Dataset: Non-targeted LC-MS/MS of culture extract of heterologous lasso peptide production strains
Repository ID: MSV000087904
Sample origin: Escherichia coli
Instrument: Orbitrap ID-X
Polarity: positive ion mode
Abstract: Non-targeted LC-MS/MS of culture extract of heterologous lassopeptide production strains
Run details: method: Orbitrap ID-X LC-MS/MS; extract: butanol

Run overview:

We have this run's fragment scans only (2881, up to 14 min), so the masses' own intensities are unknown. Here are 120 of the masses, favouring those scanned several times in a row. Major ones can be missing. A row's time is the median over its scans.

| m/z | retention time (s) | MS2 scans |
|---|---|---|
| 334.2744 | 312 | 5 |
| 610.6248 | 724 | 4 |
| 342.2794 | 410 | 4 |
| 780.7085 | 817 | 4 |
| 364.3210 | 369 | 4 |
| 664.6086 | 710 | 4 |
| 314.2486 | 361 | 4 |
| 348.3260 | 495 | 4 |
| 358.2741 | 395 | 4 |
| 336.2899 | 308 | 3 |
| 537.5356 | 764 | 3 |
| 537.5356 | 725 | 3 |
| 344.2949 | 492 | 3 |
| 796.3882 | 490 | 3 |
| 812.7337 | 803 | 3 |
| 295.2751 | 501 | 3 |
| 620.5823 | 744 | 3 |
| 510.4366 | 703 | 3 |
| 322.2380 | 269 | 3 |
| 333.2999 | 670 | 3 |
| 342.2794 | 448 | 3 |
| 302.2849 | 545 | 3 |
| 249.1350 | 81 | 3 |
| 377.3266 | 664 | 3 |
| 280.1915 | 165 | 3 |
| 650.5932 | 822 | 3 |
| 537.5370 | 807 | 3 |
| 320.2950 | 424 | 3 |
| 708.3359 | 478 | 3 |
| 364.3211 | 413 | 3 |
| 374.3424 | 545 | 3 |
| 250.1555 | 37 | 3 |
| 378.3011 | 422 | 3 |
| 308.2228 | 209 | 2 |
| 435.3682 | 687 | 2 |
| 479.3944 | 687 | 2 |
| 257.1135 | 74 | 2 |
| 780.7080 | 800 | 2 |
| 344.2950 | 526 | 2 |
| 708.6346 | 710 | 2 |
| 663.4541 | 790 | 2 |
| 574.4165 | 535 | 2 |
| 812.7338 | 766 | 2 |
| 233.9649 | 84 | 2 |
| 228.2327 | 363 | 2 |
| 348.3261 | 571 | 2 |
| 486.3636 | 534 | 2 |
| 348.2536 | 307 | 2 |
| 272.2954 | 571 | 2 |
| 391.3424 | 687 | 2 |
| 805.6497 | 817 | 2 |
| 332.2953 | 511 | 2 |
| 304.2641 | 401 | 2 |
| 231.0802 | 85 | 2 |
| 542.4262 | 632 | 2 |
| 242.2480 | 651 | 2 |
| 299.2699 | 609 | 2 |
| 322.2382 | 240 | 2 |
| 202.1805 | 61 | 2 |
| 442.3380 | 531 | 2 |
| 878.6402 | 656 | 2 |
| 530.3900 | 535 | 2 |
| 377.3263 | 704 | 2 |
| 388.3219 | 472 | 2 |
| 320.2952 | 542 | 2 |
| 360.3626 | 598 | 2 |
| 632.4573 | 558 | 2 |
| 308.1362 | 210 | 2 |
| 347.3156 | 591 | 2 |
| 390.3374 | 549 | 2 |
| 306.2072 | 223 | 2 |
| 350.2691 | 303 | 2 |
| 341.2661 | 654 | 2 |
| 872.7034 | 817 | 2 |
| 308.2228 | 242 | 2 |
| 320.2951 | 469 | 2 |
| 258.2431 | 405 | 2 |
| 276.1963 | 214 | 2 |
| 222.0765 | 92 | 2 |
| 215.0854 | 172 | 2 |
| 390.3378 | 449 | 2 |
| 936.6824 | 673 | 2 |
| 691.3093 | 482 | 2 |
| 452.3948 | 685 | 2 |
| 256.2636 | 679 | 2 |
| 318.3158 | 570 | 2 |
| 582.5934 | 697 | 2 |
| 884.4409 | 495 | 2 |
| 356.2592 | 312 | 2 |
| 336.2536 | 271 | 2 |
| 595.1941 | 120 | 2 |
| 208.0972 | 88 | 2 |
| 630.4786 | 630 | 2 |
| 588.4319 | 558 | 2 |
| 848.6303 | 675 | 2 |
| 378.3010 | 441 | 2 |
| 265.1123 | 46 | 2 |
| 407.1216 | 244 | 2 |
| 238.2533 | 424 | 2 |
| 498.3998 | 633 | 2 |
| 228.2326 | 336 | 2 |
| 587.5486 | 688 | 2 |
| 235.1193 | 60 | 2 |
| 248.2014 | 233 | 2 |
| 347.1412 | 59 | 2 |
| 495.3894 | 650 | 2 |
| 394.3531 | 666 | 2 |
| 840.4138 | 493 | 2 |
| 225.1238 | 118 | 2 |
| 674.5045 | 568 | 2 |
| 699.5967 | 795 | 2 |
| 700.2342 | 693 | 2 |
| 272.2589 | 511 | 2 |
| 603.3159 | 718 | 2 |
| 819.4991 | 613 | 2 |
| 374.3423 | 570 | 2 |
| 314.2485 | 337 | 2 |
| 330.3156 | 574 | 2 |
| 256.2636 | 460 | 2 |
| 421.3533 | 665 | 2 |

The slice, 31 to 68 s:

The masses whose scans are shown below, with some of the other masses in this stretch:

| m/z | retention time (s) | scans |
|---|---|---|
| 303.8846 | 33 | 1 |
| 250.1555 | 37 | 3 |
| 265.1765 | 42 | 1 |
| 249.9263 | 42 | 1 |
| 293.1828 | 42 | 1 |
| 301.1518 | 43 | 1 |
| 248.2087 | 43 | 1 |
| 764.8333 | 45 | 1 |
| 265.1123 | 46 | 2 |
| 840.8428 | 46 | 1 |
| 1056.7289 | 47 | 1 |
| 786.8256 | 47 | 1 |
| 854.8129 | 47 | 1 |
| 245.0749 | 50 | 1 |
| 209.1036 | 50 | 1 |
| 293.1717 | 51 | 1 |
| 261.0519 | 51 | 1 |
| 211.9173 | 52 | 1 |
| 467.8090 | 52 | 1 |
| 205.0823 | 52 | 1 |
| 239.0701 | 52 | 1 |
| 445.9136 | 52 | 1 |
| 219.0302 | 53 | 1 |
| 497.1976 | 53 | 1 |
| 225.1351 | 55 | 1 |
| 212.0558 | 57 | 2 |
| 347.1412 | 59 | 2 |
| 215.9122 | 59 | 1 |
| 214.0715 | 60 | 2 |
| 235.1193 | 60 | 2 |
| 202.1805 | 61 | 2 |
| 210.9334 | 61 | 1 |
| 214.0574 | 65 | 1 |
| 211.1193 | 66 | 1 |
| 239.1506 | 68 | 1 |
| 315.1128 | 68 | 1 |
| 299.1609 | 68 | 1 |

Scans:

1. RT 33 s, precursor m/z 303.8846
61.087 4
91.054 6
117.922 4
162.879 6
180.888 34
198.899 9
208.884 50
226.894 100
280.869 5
Reads as inorganic or metal-containing ion.

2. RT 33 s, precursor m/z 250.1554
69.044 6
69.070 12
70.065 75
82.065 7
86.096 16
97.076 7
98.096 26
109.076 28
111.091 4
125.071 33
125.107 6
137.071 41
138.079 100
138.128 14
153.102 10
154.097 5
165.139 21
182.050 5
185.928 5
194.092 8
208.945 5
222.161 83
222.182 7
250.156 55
Tentative composition C13H20N3O2+.
Annotated peaks: 69.044 C3H5N2+; 69.070 C5H9+; 70.065 C4H8N+; 82.065 C5H8N+; 86.096 C5H12N+; 97.076 C5H9N2+; 98.096 C6H12N+; 109.076 C6H9N2+; 125.071 C6H9N2O+; 125.107 C7H13N2+; 137.071 C7H9N2O+; 138.079 C7H10N2O+•; 138.128 C9H16N+; 153.102 C8H13N2O+; 154.097 C7H12N3O+; 165.139 C10H17N2+; 194.092 C9H12N3O2+; 222.161 C12H20N3O+; 250.156 precursor

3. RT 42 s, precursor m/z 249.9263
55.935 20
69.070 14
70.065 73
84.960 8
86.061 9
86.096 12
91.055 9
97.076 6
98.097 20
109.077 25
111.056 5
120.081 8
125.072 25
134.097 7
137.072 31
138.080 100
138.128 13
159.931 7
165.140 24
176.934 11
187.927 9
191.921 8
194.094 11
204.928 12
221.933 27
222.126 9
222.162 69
No annotation.

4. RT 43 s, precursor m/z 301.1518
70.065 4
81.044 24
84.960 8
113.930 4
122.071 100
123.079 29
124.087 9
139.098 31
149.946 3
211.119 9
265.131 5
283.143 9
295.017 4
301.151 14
Likely formula C12H20N4O5 ([M+H]+, ion C12H21N4O5+). A better scan would help confirm this.
Annotated peaks: 81.044 C4H5N2+; 122.071 C6H8N3+; 123.079 C6H9N3+•; 124.087 C6H10N3+; 139.098 C6H11N4+; 211.119 C9H15N4O2+; 301.151 precursor

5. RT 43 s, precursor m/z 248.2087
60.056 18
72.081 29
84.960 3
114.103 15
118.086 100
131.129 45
Ranked ion formulas (unconfirmed): C10H26N5O2+, score 0.64. Top candidate: [M+H]+ of C10H25N5O2. Under C10H26N5O2+: peaks explained: 131.129 C5H15N4+, 118.086 C5H12NO2+, 114.103 C5H12N3+, 72.081 C4H10N+.

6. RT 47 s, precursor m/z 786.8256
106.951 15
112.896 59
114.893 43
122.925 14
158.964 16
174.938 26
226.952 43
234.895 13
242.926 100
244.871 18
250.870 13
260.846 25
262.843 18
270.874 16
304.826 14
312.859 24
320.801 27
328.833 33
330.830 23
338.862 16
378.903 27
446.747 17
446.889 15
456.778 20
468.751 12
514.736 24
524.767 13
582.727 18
Reads as salt cluster ion (C11H7O18F6Na9K+). A better scan would help confirm this.

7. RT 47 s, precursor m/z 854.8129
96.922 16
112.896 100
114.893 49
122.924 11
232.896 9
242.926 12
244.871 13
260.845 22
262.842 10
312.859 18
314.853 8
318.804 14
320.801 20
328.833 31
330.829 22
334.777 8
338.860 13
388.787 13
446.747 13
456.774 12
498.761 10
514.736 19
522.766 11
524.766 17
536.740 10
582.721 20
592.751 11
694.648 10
Reads as salt cluster ion (C12H12O24Na12K+). A better scan would help confirm this.

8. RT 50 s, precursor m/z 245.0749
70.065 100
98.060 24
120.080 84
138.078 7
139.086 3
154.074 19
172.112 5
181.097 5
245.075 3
Ion C13H13N2OS+; neutral C13H12N2OS, RDBE 9; structure open.
Annotated peaks: 70.065 C4H8N+; 98.060 C5H8NO+; 120.080 C8H10N+; 245.075 precursor

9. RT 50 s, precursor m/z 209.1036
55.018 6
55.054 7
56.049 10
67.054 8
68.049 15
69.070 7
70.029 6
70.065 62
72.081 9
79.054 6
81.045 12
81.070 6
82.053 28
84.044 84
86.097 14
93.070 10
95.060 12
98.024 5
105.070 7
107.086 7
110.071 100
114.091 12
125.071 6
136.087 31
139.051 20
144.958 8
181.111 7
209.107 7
The ion is C9H13N4O2+. Likely class: Carboxylic acids and derivatives.
Annotated peaks: 55.018 C3H3O+; 55.054 C4H7+; 56.049 C3H6N+; 67.054 C5H7+; 68.049 C4H6N+; 69.070 C5H9+; 70.029 C3H4NO+; 70.065 C4H8N+; 72.081 C4H10N+; 79.054 C6H7+; 81.045 C4H5N2+; 81.070 C6H9+; 84.044 C4H6NO+; 93.070 C7H9+; 95.060 C5H7N2+; 98.024 C4H4NO2+; 110.071 C5H8N3+; 114.091 C6H12NO+; 125.071 C6H9N2O+; 136.087 C7H10N3+; 139.051 C6H7N2O2+

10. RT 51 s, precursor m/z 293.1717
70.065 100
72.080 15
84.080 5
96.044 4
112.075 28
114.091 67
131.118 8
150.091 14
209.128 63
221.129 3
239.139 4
Likely formula C12H24N2O6 ([M+H]+, ion C12H25N2O6+). Likely class: Organooxygen compounds.
Chance of each structure for C12H24N2O6 [M+H]+: CC(=O)NCCCCNCC(=O)C(O)C(O)C(O)CO (in silico) 0.16; not listed 0.84
Annotated peaks: 70.065 C4H8N+; 72.080 C4H10N+; 84.080 C5H10N+; 96.044 C5H6NO+; 112.075 C6H10NO+; 114.091 C6H12NO+; 131.118 C6H15N2O+; 150.091 C9H12NO+; 209.128 C11H17N2O2+

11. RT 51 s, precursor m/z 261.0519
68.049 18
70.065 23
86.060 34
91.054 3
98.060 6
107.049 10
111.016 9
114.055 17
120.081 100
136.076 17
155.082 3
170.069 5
Fragments with one fitting formula: 107.049 C7H7O+, 98.060 C5H8NO+, 86.060 C4H8NO+, 70.065 C4H8N+, 68.049 C4H6N+.

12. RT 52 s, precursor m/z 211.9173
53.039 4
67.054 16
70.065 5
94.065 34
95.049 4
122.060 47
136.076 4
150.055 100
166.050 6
Reads as iron adduct ion (FeC3H5O5Cl+). A better scan would help confirm this.

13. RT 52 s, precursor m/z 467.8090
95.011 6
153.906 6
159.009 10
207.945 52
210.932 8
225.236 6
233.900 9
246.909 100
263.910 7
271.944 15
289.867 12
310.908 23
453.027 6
Reads as inorganic or metal-containing ion.

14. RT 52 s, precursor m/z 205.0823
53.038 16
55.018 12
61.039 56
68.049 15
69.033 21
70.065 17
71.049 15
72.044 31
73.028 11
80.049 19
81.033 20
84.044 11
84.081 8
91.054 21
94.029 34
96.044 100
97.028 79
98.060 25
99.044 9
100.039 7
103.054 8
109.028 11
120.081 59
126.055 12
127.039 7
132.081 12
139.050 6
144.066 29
Tentative composition C7H13N2O5+.
Annotated peaks: 53.038 C4H5+; 55.018 C3H3O+; 68.049 C4H6N+; 69.033 C4H5O+; 70.065 C4H8N+; 71.049 C4H7O+; 72.044 C3H6NO+; 73.028 C3H5O2+; 80.049 C5H6N+; 81.033 C5H5O+; 84.044 C4H6NO+; 84.081 C5H10N+; 94.029 C5H4NO+; 96.044 C5H6NO+; 97.028 C5H5O2+; 98.060 C5H8NO+; 99.044 C5H7O2+; 100.039 C4H6NO2+; 109.028 C6H5O2+; 126.055 C6H8NO2+; 127.039 C6H7O3+; 139.050 C6H7N2O2+; 144.066 C6H10NO3+

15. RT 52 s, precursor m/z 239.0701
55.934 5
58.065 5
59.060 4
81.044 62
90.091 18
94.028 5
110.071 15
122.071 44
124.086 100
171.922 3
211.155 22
Ranked ion formulas (unconfirmed): C10H12ClN4O+, score 0.38. Fragments with one fitting formula: 124.086 C6H10N3+, 122.071 C6H8N3+, 110.071 C5H8N3+, 94.028 C5H4NO+, 90.091 C4H12NO+, 81.044 C4H5N2+, 58.065 C3H8N+.

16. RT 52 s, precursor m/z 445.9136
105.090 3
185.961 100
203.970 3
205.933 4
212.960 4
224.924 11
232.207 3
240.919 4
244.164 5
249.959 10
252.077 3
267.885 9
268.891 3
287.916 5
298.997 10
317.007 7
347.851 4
Reads as inorganic or metal-containing ion.

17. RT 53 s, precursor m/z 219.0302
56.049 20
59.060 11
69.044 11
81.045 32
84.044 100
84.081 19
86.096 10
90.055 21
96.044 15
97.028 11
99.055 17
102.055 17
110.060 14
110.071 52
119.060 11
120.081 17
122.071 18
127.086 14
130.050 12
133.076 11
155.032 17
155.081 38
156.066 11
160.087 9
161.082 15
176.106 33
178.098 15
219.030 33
Fragments with one fitting formula: 119.060 C7H7N2+, 97.028 C5H5O2+, 81.045 C4H5N2+.

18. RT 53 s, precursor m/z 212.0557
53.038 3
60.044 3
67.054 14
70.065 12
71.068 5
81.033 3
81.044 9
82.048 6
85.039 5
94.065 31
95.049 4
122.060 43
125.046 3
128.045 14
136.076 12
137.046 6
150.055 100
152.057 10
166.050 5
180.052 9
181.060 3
Likely formula C9H9NO5 ([M+H]+, ion C9H10NO5+).
Annotated peaks: 67.054 C5H7+; 94.065 C6H8N+; 95.049 C6H7O+; 122.060 C7H8NO+; 150.055 C8H8NO2+; 166.050 C8H8NO3+

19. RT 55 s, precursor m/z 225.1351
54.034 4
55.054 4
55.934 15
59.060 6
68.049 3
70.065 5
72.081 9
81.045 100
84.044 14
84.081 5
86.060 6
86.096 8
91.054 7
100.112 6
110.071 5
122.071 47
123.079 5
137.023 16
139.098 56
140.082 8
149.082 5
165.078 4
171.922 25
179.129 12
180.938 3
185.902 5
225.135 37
Likely formula C10H16N4O2 ([M+H]+, ion C10H17N4O2+). Likely class: Diazines.
Chance of each structure for C10H16N4O2 [M+H]+: CCC(O)C(=O)NCc1cnc(C)nc1N (in silico) 0.15; not listed 0.85
Annotated peaks: 59.060 C2H7N2+; 70.065 C4H8N+; 72.081 C4H10N+; 81.045 C4H5N2+; 84.044 C4H6NO+; 84.081 C5H10N+; 86.060 C4H8NO+; 86.096 C5H12N+; 91.054 C7H7+; 100.112 C6H14N+; 110.071 C5H8N3+; 122.071 C6H8N3+; 139.098 C6H11N4+; 140.082 C6H10N3O+; 149.082 C7H9N4+; 165.078 C7H9N4O+; 179.129 C9H15N4+; 225.135 precursor

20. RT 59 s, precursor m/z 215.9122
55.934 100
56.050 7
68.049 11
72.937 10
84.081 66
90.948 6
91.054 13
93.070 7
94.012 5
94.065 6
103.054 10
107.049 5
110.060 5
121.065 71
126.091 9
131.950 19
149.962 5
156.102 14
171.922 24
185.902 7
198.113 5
Reads as inorganic or metal-containing ion.

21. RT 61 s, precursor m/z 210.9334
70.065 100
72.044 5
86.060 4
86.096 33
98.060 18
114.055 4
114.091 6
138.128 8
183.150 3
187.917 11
Unknown.

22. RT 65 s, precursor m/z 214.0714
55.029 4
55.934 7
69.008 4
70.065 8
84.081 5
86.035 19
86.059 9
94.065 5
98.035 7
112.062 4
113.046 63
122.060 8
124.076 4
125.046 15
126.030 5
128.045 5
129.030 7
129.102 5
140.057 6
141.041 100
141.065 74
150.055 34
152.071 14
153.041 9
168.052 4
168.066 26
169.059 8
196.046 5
Likely formula C9H11NO5 ([M+H]+, ion C9H12NO5+).

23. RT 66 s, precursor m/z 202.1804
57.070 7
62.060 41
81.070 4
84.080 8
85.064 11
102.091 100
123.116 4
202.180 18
Putatively 4-Hydroxy-1-(2-hydroxyethyl)-2,2,6,6-tetramethylpiperidine (C11H23NO2, [M+H]+): CC1(C)CC(O)CC(C)(C)N1CCO Stereochemistry is not determined.
Annotated peaks: 57.070 C4H9+; 62.060 C2H8NO+; 81.070 C6H9+; 84.080 C5H10N+ tetrahydropyridinium (piperidine type); 85.064 C5H9O+; 102.091 C5H12NO+; 123.116 C9H15+; 202.180 precursor

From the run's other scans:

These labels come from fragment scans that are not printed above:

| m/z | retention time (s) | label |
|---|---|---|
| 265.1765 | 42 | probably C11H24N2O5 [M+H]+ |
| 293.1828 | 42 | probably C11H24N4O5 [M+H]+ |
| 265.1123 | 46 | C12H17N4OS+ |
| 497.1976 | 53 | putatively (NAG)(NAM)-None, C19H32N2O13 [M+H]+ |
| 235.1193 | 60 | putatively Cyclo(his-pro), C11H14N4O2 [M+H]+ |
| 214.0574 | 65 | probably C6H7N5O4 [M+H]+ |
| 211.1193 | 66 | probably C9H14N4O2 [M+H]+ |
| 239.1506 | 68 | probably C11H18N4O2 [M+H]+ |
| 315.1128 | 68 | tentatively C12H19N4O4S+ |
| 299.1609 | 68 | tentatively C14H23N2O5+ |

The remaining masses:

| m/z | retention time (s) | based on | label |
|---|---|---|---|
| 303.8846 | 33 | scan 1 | probably an inorganic or metal-containing ion |
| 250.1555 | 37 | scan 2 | tentatively C13H20N3O2+ |
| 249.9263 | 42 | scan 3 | not assigned |
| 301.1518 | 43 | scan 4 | probably C12H20N4O5 [M+H]+ |
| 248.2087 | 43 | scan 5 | not assigned |
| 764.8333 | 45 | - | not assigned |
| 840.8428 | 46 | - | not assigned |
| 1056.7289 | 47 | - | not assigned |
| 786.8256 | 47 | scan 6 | probably a salt cluster ion |
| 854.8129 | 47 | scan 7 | probably a salt cluster ion |
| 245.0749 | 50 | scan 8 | C13H13N2OS+ |
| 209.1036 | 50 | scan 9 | C9H13N4O2+ |
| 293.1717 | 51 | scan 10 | probably C12H24N2O6 [M+H]+ |
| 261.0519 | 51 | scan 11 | not assigned |
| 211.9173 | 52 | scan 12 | probably an iron adduct ion |
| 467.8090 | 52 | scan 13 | probably an inorganic or metal-containing ion |
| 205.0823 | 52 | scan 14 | tentatively C7H13N2O5+ |
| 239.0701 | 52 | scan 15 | not assigned |
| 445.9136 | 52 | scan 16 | probably an inorganic or metal-containing ion |
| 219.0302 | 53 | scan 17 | not assigned |
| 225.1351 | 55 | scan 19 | probably C10H16N4O2 [M+H]+ |
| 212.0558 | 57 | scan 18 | probably C9H9NO5 [M+H]+ |
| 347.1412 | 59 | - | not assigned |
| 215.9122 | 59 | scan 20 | probably an inorganic or metal-containing ion |
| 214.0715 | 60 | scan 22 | probably C9H11NO5 [M+H]+ |
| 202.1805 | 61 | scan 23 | putatively 4-Hydroxy-1-(2-hydroxyethyl)-2,2,6,6-tetramethylpiperidine, C11H23NO2 [M+H]+, usually a lab contaminant |
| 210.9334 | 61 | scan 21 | not assigned |